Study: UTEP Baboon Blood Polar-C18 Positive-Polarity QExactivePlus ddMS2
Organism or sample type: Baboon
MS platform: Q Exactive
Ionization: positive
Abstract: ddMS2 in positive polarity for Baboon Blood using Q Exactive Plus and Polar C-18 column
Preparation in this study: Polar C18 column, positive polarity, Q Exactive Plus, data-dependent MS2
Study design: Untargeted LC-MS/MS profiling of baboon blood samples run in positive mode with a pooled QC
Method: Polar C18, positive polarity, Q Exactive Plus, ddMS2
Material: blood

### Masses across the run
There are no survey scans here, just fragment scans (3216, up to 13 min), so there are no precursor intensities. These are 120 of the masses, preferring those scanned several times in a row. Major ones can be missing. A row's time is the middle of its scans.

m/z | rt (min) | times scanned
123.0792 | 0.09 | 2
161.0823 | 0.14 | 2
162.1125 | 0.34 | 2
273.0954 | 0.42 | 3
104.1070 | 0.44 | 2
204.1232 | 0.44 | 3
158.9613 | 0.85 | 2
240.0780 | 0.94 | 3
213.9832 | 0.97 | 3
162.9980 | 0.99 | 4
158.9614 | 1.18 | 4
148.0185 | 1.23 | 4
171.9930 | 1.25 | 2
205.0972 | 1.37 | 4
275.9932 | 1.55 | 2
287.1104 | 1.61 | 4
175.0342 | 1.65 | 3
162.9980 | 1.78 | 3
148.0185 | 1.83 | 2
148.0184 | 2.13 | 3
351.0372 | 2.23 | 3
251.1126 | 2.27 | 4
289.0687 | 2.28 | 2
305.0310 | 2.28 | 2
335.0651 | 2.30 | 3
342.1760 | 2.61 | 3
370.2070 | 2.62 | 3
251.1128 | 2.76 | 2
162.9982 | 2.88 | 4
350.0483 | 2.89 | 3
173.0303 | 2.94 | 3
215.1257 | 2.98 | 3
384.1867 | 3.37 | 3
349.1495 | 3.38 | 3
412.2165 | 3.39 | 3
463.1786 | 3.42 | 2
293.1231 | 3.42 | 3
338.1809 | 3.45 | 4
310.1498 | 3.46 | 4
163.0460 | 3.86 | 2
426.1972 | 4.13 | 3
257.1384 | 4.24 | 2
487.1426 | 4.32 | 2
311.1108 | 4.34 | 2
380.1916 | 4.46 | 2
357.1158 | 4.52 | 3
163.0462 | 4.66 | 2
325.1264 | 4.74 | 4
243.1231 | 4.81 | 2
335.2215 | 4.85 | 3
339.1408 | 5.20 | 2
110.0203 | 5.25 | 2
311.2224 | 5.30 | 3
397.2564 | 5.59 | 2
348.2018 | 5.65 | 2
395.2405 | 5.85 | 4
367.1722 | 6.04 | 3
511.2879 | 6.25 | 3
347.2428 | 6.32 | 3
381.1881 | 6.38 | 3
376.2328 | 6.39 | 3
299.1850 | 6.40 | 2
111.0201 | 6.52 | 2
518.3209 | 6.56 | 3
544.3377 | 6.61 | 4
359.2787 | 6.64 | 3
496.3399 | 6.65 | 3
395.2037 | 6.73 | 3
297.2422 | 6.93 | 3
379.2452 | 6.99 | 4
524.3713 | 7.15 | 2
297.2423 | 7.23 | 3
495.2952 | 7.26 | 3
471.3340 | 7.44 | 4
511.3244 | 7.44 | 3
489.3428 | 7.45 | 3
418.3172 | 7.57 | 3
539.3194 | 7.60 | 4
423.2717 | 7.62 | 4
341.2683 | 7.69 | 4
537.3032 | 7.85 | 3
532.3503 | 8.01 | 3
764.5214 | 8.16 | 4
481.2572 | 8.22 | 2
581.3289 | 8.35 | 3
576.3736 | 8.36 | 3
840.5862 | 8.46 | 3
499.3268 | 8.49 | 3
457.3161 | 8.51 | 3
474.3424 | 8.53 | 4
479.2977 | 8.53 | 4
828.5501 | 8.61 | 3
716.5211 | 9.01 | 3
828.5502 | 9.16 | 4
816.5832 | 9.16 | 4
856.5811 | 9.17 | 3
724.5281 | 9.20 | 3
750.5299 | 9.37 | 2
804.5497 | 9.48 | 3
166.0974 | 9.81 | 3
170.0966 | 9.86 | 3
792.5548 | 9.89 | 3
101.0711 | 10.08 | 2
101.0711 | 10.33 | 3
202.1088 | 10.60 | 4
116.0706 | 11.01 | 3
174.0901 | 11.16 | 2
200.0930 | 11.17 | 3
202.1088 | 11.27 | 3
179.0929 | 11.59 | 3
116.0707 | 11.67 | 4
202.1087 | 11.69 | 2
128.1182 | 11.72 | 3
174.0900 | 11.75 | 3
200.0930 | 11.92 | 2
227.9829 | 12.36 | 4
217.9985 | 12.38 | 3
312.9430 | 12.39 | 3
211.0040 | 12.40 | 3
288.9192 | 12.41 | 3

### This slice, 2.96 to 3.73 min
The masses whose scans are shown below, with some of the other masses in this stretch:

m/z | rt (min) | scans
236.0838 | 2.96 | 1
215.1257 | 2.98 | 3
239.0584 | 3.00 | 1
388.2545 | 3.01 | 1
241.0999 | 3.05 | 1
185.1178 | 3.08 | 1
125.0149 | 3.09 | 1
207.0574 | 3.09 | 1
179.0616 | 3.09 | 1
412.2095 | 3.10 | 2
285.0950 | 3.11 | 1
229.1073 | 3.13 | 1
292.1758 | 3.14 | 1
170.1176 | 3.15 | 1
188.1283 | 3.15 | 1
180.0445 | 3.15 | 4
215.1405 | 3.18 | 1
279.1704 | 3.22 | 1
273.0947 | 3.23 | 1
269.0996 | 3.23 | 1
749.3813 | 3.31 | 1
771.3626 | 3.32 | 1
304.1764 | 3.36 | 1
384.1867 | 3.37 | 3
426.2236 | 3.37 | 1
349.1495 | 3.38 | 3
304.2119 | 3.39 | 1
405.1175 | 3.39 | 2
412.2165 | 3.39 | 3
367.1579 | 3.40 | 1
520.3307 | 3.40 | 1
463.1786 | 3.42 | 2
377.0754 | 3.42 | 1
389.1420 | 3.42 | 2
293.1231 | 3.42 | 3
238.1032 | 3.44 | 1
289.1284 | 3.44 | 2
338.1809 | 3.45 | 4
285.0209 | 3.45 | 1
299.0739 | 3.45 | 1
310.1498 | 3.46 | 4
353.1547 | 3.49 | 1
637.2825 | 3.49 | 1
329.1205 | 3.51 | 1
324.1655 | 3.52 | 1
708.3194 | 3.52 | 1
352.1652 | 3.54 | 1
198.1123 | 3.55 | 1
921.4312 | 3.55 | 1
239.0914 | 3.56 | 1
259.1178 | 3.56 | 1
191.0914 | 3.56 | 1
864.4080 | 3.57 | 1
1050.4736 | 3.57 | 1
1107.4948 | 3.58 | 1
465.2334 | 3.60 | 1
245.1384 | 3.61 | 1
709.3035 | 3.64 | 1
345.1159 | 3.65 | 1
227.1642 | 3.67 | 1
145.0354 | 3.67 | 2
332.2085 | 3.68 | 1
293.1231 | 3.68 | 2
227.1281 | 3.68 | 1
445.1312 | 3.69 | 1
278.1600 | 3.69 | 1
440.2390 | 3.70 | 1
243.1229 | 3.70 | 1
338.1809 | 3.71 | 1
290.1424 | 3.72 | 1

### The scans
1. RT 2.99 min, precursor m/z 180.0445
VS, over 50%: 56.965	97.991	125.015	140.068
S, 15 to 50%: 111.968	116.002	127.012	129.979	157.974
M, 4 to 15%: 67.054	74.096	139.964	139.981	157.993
Formula: undetermined. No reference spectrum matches.

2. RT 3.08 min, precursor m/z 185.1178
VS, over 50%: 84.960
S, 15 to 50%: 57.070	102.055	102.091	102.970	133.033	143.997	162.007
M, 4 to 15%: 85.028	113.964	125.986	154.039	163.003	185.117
Tentative composition C10H17O3+. Some main peaks are unassigned, so the spectrum may be mixed.

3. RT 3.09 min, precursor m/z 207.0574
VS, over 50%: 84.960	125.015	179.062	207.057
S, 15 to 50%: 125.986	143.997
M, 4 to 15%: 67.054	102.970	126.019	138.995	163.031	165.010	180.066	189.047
The ion is C12H12ClO+. This scan alone may not settle the call. Confidence 0.97.
Peak formulas, by exact mass:
  67.054 = C5H7+
  125.015 = C7H6Cl+ (loss of C5H6O)
  125.986 = C6H3ClO+•
  138.995 = C7H4ClO+ (loss of C5H8)
  163.031 = C10H8Cl+ (loss of C2H4O)
  165.010 = C9H6ClO+ (loss of C3H6)
  179.062 = C11H12Cl+ (loss of CO)
  189.047 = C12H10Cl+ (loss of H2O)
  207.057 = C12H12ClO+ (precursor)
Structure candidates, most likely first:
  2-(2-chlorophenyl)-2-hydroxycyclohexan-1-one, O=C1CCCCC1(O)c1ccccc1Cl as [M+H-H2O]+, p=20%
  2-(4-chlorophenyl)cyclohex-2-en-1-one, O=C1CCCC=C1c1ccc(Cl)cc1 as [M+H]+, p=4%
  2-[(2-chlorophenyl)methylidene]cyclopentan-1-one, O=C1CCCC1=Cc1ccccc1Cl as [M+H]+, p=3%
  other, p=73%

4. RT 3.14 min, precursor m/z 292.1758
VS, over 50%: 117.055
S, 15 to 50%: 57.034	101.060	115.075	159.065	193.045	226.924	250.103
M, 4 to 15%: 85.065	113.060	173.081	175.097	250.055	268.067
Fragments with one fitting formula: 159.065 C7H11O4+, 117.055 C5H9O3+, 115.075 C6H11O2+, 113.060 C6H9O2+, 101.060 C5H9O2+, 85.065 C5H9O+, 57.034 C3H5O+. Tentative formulas, best first: C13H26NO6+ 0.27. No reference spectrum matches.

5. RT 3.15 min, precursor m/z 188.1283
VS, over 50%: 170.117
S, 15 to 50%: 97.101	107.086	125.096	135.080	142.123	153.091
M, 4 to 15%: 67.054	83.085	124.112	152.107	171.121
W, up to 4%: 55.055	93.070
[M+H]+ of C9H17NO3; best candidate, uncertain: 9-amino-9-oxononanoic acid, NC(=O)CCCCCCCC(=O)O. Confidence 0.52. Likely class: Fatty Acyls.
Peak formulas, by exact mass:
  67.054 = C5H7+
  83.085 = C6H11+
  97.101 = C7H13+ (loss of C2H5NO3)
  107.086 = C8H11+
  124.112 = C8H14N+ (loss of CH2O2 + H2O)
  125.096 = C8H13O+ (loss of CH5NO2)
  135.080 = C9H11O+ (loss of 2 H2O + NH3)
  142.123 = C8H16NO+ (loss of CH2O2)
  152.107 = C9H14NO+ (loss of 2 H2O)
  153.091 = C9H13O2+ (loss of H2O + NH3)
  170.117 = C9H16NO2+ (loss of H2O)
Structure candidates for C9H17NO3 [M+H]+, most likely first:
  9-amino-9-oxononanoic acid, NC(=O)CCCCCCCC(=O)O, p=52%
  8-amino-7-oxononanoic acid, CC(N)C(=O)CCCCCC(=O)O, p=7%
  8-amino-2-methyl-8-oxooctanoic acid, CC(CCCCCC(N)=O)C(=O)O, p=5%
  other, p=36%

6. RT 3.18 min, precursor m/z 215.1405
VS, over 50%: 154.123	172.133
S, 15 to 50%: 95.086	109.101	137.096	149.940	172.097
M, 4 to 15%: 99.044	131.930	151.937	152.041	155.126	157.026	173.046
Fragments with one fitting formula: 172.133 C9H18NO2+, 172.097 C8H14NO3+, 154.123 C9H16NO+, 137.096 C9H13O+, 109.101 C8H13+, 99.044 C5H7O2+, 95.086 C7H11+. Formula: undetermined. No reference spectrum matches.

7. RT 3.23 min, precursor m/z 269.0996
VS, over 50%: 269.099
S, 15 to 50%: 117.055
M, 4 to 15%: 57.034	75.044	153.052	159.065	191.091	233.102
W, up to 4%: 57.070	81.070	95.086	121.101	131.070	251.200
Tentative composition C17H17OS+. This spectrum alone may not be enough to confirm it.

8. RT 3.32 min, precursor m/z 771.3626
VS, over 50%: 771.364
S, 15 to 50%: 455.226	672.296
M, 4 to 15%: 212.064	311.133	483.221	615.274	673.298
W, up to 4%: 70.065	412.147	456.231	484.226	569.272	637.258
C34H52N8NaO11+; most likely C34H52N8O11 as [M+Na]+. No structure assigned. Another ion of the same compound would help confirm this. Confidence 0.80.
Peak formulas, by exact mass:
  70.065 = C4H8N+
  212.064 = C6H11N3NaO4+
  672.296 = C29H43N7NaO10+ (loss of C5H9NO)
  771.364 = C34H52N8NaO11+ (precursor)

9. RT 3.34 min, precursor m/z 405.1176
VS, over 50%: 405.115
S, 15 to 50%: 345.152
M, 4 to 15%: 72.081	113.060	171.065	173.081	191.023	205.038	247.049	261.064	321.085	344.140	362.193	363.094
Fragments with one fitting formula: 113.060 C6H9O2+, 72.081 C4H10N+. Formula: undetermined. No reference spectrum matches.

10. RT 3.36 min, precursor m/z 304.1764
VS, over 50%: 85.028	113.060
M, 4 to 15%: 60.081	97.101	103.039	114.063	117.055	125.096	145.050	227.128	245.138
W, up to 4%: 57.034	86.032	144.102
acylcarnitine; CAR 7:1;O2; C14H25NO6; [M+H]+.
Peak formulas, by exact mass:
  60.081 = C3H10N+
  85.028 = C4H5O2+
  97.101 = C7H13+
  103.039 = C4H7O3+
  113.060 = C6H9O2+
  117.055 = C5H9O3+
  125.096 = C8H13O+
  145.050 = C6H9O4+
  227.128 = C12H19O4+ (loss of C2H7NO2)
  245.138 = C12H21O5+ (loss of C2H5NO)

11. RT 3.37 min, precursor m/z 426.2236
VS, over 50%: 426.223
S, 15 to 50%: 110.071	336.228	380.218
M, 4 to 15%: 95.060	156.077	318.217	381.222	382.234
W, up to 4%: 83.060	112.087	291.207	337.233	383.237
Tentative composition C20H32N3O7+. Confidence 0.51.
Peak formulas, by exact mass:
  83.060 = C4H7N2+
  95.060 = C5H7N2+
  110.071 = C5H8N3+
  112.087 = C5H10N3+
  156.077 = C6H10N3O2+
  291.207 = C17H27N2O2+
  318.217 = C18H28N3O2+
  336.228 = C18H30N3O3+ (loss of C2H2O4)
  380.218 = C19H30N3O5+ (loss of CH2O2)
  382.234 = C19H32N3O5+ (loss of CO2)
  426.223 = C20H32N3O7+ (precursor)

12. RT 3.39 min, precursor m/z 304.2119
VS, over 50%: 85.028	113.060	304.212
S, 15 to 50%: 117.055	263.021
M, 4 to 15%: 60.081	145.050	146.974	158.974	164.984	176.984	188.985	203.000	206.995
CAR 8:0;O, C15H29NO5, [M+H]+; acylcarnitine by its class-specific fragments.
Peak formulas, by exact mass:
  60.081 = C3H10N+
  85.028 = C4H5O2+
  113.060 = C6H9O2+
  117.055 = C5H9O3+
  145.050 = C6H9O4+
  304.212 = C15H30NO5+ (precursor)

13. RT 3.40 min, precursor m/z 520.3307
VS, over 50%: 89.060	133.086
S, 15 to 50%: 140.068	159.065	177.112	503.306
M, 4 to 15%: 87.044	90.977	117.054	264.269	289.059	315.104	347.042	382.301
Likely undecaethylene glycol, OCCOCCOCCOCCOCCOCCOCCOCCOCCOCCOCCO (C22H46O12, [M+NH4]+). Confidence 0.82. Likely class: Organooxygen compounds. This scan alone may not settle the call.
Peak formulas, by exact mass:
  87.044 = C4H7O2+
  89.060 = C4H9O2+ (piece *CCOCCO)
  117.054 = C5H9O3+
  133.086 = C6H13O3+ (piece *CCOCCOCCO)
  159.065 = C7H11O4+
  177.112 = C8H17O4+ (piece *CCOCCOCCOCCO)
  264.269 = C18H34N+
  503.306 = C22H47O12+ (loss of NH3)
Structure candidates for C22H46O12 [M+NH4]+, most likely first:
  undecaethylene glycol, OCCOCCOCCOCCOCCOCCOCCOCCOCCOCCOCCO, p=82%
  other, p=18%

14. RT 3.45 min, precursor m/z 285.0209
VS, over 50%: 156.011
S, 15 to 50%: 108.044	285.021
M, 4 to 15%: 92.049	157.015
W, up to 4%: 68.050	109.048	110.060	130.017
Sulfachloropyridazine, C10H9ClN4O2S, [M+H]+, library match (level 2). SMILES Nc1ccc(S(=O)(=O)Nc2ccc(Cl)nn2)cc1 Could also be Sulfaclozine (Nc1ccc(S(=O)(=O)Nc2cncc(Cl)n2)cc1).
Peak formulas, by exact mass:
  92.049 = C6H6N+
  108.044 = C6H6NO+
  110.060 = C6H8NO+
  130.017 = C4H5ClN3+
  156.011 = C6H6NO2S+
  285.021 = C10H10ClN4O2S+ (precursor)

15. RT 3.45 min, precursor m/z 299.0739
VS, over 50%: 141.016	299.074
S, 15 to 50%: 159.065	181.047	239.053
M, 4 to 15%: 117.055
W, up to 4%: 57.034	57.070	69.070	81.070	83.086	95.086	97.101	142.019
C11H16NaO8+; most likely C11H16O8 as [M+Na]+. No structure assigned. Confidence 1.00.
Peak formulas, by exact mass:
  57.034 = C3H5O+
  69.070 = C5H9+
  81.070 = C6H9+
  83.086 = C6H11+
  95.086 = C7H11+
  97.101 = C7H13+
  117.055 = C5H9O3+
  141.016 = C4H6NaO4+
  159.065 = C7H11O4+
  181.047 = C7H10NaO4+
  239.053 = C9H12NaO6+ (loss of C2H4O2)
  299.074 = C11H16NaO8+ (precursor)
Structure candidates for C11H16O8 [M+Na]+, most likely first:
  4-[(2S)-2,3-diacetyloxypropoxy]-4-oxobutanoic acid, CC(=O)OCC(COC(=O)CCC(=O)O)OC(C)=O, p=21%
  4-(1,3-diacetyloxypropan-2-yloxy)-4-oxobutanoic acid, CC(=O)OCC(COC(C)=O)OC(=O)CCC(=O)O, p=5%
  COC(=O)CC(=O)OCC(C)OC(=O)CC(=O)OC, p=4%
  CC(=O)OCC(=O)OCC(COC(C)=O)OC(C)=O (in silico), p=4%
  other, p=66%

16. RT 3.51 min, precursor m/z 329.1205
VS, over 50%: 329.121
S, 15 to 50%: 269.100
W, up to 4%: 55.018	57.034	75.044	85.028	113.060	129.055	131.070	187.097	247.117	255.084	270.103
C13H22NaO8+; most likely C13H22O8 as [M+Na]+. No structure assigned. Confidence 0.99.
Peak formulas, by exact mass:
  113.060 = C6H9O2+
  129.055 = C6H9O3+
  187.097 = C9H15O4+
  269.100 = C11H18NaO6+ (loss of C2H4O2)
  329.121 = C13H22NaO8+ (precursor)

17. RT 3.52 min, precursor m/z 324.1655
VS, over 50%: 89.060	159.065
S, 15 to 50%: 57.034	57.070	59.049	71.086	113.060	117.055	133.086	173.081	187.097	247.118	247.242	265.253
Appears at about the same time as scan 16, and the two masses fit one molecule, C13H22O8, as [M+Na]+ there and [M+NH4]+ here. The ion is then C13H26NO8+.
Peak formulas, by exact mass:
  57.034 = C3H5O+
  57.070 = C4H9+
  59.049 = C3H7O+
  71.086 = C5H11+
  89.060 = C4H9O2+
  113.060 = C6H9O2+
  117.055 = C5H9O3+
  133.086 = C6H13O3+
  159.065 = C7H11O4+
  173.081 = C8H13O4+
  187.097 = C9H15O4+
  247.118 = C11H19O6+ (loss of C2H7NO2)

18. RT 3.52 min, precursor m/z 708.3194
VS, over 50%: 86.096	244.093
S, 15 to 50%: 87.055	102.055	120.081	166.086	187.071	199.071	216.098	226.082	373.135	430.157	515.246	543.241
C31H46N7O12+; most likely C31H45N7O12 as [M+H]+. No structure assigned. Confidence 0.98. Likely class: Polypeptides.
Peak formulas, by exact mass:
  86.096 = C5H12N+
  87.055 = C3H7N2O+
  102.055 = C4H8NO2+
  120.081 = C8H10N+
  166.086 = C9H12NO2+
  187.071 = C7H11N2O4+
  199.071 = C8H11N2O4+
  216.098 = C8H14N3O4+
  226.082 = C9H12N3O4+
  244.093 = C9H14N3O5+
  430.157 = C16H24N5O9+
  515.246 = C21H35N6O9+
  543.241 = C22H35N6O10+

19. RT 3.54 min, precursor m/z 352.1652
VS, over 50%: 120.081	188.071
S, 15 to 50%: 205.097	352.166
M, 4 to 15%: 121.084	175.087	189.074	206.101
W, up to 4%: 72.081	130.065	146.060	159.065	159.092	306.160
C20H21N3O3, seen as [M+H]+. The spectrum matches H-phe-trp-oh, NC(Cc1ccccc1)C(=O)NC(Cc1c[nH]c2ccccc12)C(=O)O (MSI level 2).
Peak formulas, by exact mass:
  72.081 = C4H10N+
  120.081 = C8H10N+ phenylalanine immonium
  130.065 = C9H8N+ indolylmethyl (quinolinium)
  146.060 = C9H8NO+
  159.092 = C10H11N2+ tryptophan immonium
  175.087 = C10H11N2O+
  188.071 = C11H10NO2+ (piece *C(Cc1c[nH]c2ccccc12)C(=O)O)
  205.097 = C11H13N2O2+ (piece *NC(Cc1c[nH]c2ccccc12)C(=O)O)
  306.160 = C19H20N3O+ (loss of CH2O2)
  352.166 = C20H22N3O3+ (precursor)

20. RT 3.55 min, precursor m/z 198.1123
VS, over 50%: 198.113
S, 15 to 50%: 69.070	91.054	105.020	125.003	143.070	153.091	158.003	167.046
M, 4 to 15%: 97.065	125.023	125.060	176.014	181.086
The ion is C10H16NO3+. Confidence 0.96.
Peak formulas, by exact mass:
  69.070 = C5H9+
  91.054 = C7H7+
  97.065 = C6H9O+
  125.023 = C6H5O3+ (loss of C4H11N)
  125.060 = C7H9O2+ (loss of C3H7NO)
  143.070 = C7H11O3+ (loss of C3H5N)
  153.091 = C9H13O2+ (loss of CH3NO)
  181.086 = C10H13O3+ (loss of NH3)
  198.113 = C10H16NO3+ (precursor)

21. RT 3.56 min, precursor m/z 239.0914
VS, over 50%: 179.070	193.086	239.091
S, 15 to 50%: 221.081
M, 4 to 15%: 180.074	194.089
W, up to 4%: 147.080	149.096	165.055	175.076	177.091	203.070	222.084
C12H15O5+; most likely C12H14O5 as [M+H]+. No structure assigned. Confidence 0.98.
Peak formulas, by exact mass:
  179.070 = C10H11O3+ (loss of C2H4O2)
  193.086 = C11H13O3+ (loss of CH2O2)
  221.081 = C12H13O4+ (loss of H2O)
  239.091 = C12H15O5+ (precursor)
Structure candidates for C12H14O5 [M+H]+, most likely first:
  3-carboxy-4-methyl-5-propylene-2-furanpropanoic acid, CC=Cc1oc(CCC(=O)O)c(C(=O)O)c1C, p=35%
  3,4-dimethyl-5-carboxyethyl-2-furanacrylic acid, Cc1c(C=CC(=O)O)oc(CCC(=O)O)c1C, p=14%
  CC1=CC(=O)C(CC(=O)O)(CC(=O)O)C(C)=C1, p=4%
  CC1=CC=C(C)C(CC(=O)O)(CC(=O)O)C1=O, p=3%
  other, p=44%

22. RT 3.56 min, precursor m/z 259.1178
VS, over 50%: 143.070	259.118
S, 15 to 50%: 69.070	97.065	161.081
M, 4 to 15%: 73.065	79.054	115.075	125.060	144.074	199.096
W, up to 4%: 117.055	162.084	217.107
The ion is C12H19O6+. Confidence 0.92.
Peak formulas, by exact mass:
  69.070 = C5H9+
  73.065 = C4H9O+
  79.054 = C6H7+
  97.065 = C6H9O+
  115.075 = C6H11O2+
  125.060 = C7H9O2+
  143.070 = C7H11O3+
  161.081 = C7H13O4+ (loss of C5H6O2)
  199.096 = C10H15O4+ (loss of C2H4O2)
  259.118 = C12H19O6+ (precursor)

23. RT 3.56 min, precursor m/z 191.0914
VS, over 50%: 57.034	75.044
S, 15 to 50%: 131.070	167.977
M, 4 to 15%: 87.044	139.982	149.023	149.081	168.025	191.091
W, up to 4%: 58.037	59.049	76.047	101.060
C8H15O5+; most likely C8H14O5 as [M+H]+. No structure assigned. Confidence 0.78.
Peak formulas, by exact mass:
  57.034 = C3H5O+
  75.044 = C3H7O2+
  87.044 = C4H7O2+
  131.070 = C6H11O3+ (loss of C2H4O2)
  149.081 = C6H13O4+ (loss of C2H2O)
  191.091 = C8H15O5+ (precursor)

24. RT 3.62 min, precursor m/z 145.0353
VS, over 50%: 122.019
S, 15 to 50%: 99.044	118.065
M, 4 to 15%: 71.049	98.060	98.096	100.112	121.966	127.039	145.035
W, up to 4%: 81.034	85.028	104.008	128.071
Fragments with one fitting formula: 99.044 C5H7O2+. Formula: undetermined. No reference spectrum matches.

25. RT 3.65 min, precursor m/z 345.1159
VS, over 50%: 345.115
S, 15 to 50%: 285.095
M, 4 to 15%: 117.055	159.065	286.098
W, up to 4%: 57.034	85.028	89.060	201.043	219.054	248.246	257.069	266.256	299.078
Precursor loses C2H4O2 to 285.095. Fragments with one fitting formula: 159.065 C7H11O4+, 117.055 C5H9O3+. Tentative formulas, best first: C19H21O4S+ 0.15. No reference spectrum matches.

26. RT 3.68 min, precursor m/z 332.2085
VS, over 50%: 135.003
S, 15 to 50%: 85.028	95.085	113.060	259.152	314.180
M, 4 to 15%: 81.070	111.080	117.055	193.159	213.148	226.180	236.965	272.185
Fragments with one fitting formula: 117.055 C5H9O3+, 113.060 C6H9O2+, 111.080 C7H11O+, 95.085 C7H11+, 85.028 C4H5O2+, 81.070 C6H9+. Formula: undetermined. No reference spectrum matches.

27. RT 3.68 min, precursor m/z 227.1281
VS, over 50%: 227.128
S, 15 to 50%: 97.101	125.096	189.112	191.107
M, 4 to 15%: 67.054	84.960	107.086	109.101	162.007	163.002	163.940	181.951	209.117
Tentative composition C12H19O4+. Confidence 0.72.
Peak formulas, by exact mass:
  67.054 = C5H7+
  97.101 = C7H13+
  107.086 = C8H11+
  109.101 = C8H13+
  125.096 = C8H13O+
  189.112 = C9H17O4+ (loss of C3H2)
  191.107 = C12H15O2+ (loss of 2 H2O)
  209.117 = C12H17O3+ (loss of H2O)
  227.128 = C12H19O4+ (precursor)

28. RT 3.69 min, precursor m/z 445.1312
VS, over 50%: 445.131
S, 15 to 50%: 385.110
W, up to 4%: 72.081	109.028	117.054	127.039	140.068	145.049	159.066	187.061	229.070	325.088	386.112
Tentative composition C17H26NaO12+. Confidence 0.82.
Peak formulas, by exact mass:
  109.028 = C6H5O2+
  117.054 = C5H9O3+
  127.039 = C6H7O3+
  187.061 = C8H11O5+
  385.110 = C15H22NaO10+ (loss of C2H4O2)
  445.131 = C17H26NaO12+ (precursor)
Structure candidates for C17H26O12 [M+Na]+, most likely first:
  CC(=O)OCC1OC(OC(CO)CO)C(OC(C)=O)C(OC(C)=O)C1OC(C)=O, p=22%
  CC(=O)OCC1OC(C(O)C(O)CO)C(OC(C)=O)C(OC(C)=O)C1OC(C)=O, p=11%
  other, p=67%

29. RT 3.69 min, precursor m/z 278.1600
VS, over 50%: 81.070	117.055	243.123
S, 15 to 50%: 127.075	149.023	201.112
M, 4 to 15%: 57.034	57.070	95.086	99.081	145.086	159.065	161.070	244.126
Precursor loses H2O + NH3 to 243.123. Tentative formulas, best first: C12H24NO6+ 0.76. If C12H24NO6+: fragment formulas: 243.123 C12H19O5+, 201.112 C10H17O4+, 159.065 C7H11O4+, 149.023 C8H5O3+, 145.086 C7H13O3+, 127.075 C7H11O2+, 117.055 C5H9O3+, 99.081 C6H11O+, 95.086 C7H11+, 81.070 C6H9+, 57.070 C4H9+, 57.034 C3H5O+. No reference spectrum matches.

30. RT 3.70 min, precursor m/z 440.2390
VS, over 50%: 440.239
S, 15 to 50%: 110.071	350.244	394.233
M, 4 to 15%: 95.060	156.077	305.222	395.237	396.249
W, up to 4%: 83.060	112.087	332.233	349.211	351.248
C21H34N3O7+; most likely C21H33N3O7 as [M+H]+. No structure assigned. Confidence 0.80.
Peak formulas, by exact mass:
  83.060 = C4H7N2+
  95.060 = C5H7N2+
  110.071 = C5H8N3+
  112.087 = C5H10N3+
  156.077 = C6H10N3O2+
  305.222 = C18H29N2O2+
  332.233 = C19H30N3O2+
  349.211 = C19H29N2O4+ (loss of C2H5NO3)
  350.244 = C19H32N3O3+ (loss of C2H2O4)
  394.233 = C20H32N3O5+ (loss of CH2O2)
  396.249 = C20H34N3O5+ (loss of CO2)
  440.239 = C21H34N3O7+ (precursor)

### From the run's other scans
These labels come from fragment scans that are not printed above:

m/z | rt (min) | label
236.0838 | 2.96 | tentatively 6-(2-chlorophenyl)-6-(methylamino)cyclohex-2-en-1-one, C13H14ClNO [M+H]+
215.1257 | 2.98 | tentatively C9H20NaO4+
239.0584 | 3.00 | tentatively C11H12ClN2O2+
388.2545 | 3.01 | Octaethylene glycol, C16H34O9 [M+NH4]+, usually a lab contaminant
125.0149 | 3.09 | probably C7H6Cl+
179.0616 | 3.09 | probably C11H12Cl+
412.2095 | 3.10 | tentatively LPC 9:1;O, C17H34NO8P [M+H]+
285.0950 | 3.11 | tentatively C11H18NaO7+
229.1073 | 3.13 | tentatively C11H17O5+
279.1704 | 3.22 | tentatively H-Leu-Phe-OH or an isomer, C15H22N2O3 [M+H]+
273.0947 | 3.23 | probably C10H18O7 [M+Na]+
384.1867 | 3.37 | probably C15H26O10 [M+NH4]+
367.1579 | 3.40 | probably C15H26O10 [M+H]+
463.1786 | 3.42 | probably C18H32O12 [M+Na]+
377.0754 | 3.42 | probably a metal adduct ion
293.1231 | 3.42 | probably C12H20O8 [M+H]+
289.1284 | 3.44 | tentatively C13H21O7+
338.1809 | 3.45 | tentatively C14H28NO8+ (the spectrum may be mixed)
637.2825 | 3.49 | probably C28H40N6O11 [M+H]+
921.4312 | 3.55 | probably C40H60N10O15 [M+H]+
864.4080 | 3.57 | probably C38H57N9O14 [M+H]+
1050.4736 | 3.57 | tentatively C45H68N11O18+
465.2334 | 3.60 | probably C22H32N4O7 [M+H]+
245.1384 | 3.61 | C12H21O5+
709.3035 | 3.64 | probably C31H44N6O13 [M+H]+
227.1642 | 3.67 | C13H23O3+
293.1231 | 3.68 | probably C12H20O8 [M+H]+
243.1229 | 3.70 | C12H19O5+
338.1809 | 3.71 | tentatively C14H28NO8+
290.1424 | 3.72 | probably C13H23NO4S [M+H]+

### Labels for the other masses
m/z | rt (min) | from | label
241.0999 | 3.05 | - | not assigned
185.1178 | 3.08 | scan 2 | tentatively C10H17O3+ (the spectrum may be mixed)
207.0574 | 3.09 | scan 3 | probably C12H12ClO+
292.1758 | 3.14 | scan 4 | not assigned
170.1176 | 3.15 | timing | probably [M+H-H2O]+ of the molecule that gives 188.1283 (tentatively 9-amino-9-oxononanoic acid)
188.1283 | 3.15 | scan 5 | tentatively 9-amino-9-oxononanoic acid, C9H17NO3 [M+H]+
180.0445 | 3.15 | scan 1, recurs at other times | not assigned (perhaps background, or a peak's tail)
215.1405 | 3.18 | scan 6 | not assigned
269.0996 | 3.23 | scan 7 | tentatively C17H17OS+
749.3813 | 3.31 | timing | probably [M+H]+ of the molecule that gives 771.3626 (C34H52N8O11)
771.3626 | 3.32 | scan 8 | probably C34H52N8O11 [M+Na]+
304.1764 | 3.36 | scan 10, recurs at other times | CAR 7:1;O2, C14H25NO6 [M+H]+ (perhaps background, or a peak's tail)
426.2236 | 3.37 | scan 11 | tentatively C20H32N3O7+
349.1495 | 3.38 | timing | probably [M+H-H2O]+ of the molecule that gives 384.1867 (C15H26O10)
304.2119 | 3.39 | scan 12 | CAR 8:0;O, C15H29NO5 [M+H]+
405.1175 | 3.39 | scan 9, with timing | probably [M+K]+ of the molecule that gives 384.1867 (C15H26O10)
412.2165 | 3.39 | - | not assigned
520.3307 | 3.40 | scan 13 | likely undecaethylene glycol, C22H46O12 [M+NH4]+, usually a lab contaminant
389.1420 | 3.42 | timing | probably [M+Na]+ of the molecule that gives 384.1867 (C15H26O10)
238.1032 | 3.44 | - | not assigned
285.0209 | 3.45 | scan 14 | putatively Sulfachloropyridazine or an isomer, C10H9ClN4O2S [M+H]+, often an added standard
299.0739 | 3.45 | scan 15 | probably C11H16O8 [M+Na]+
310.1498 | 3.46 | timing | probably [M+NH4]+ of the molecule that gives 293.1231 (C12H20O8)
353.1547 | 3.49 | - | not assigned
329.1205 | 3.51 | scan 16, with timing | probably [M+Na]+ of the molecule that gives 324.1655 (C13H22O8)
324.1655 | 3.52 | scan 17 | probably C13H22O8 [M+NH4]+
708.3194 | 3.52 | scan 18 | probably C31H45N7O12 [M+H]+
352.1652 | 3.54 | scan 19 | putatively H-phe-trp-oh, C20H21N3O3 [M+H]+
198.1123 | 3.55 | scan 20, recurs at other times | C10H16NO3+ (perhaps background, or a peak's tail)
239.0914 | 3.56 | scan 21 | probably C12H14O5 [M+H]+
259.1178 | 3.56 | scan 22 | C12H19O6+
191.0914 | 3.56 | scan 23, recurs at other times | probably C8H14O5 [M+H]+ (perhaps background, or a peak's tail)
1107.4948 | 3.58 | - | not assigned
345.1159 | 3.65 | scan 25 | not assigned
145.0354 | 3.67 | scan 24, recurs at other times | not assigned (perhaps background, or a peak's tail)
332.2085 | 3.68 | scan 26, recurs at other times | not assigned (perhaps background, or a peak's tail)
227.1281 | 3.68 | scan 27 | tentatively C12H19O4+
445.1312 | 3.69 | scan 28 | tentatively C17H26NaO12+
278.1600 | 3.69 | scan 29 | not assigned
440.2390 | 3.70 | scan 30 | probably C21H33N3O7 [M+H]+

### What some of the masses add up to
- At 3.15 min, 2 masses probably come from one molecule, tentatively 9-amino-9-oxononanoic acid (C9H17NO3): 188.1283 [M+H]+ and 170.1176 [M+H-H2O]+.
- At 3.32 min, 2 masses probably come from one molecule, C34H52N8O11: 771.3626 [M+Na]+ and 749.3813 [M+H]+.
- At 3.37 min, 4 masses probably come from one molecule, C15H26O10: 384.1867 [M+NH4]+, 389.1420 [M+Na]+, 405.1175 [M+K]+ and 349.1495 [M+H-H2O]+.
- At 3.42 min, 2 masses probably come from one molecule, C12H20O8: 293.1231 [M+H]+ and 310.1498 [M+NH4]+.
- At 3.52 min, 2 masses probably come from one molecule, C13H22O8: 324.1655 [M+NH4]+ and 329.1205 [M+Na]+.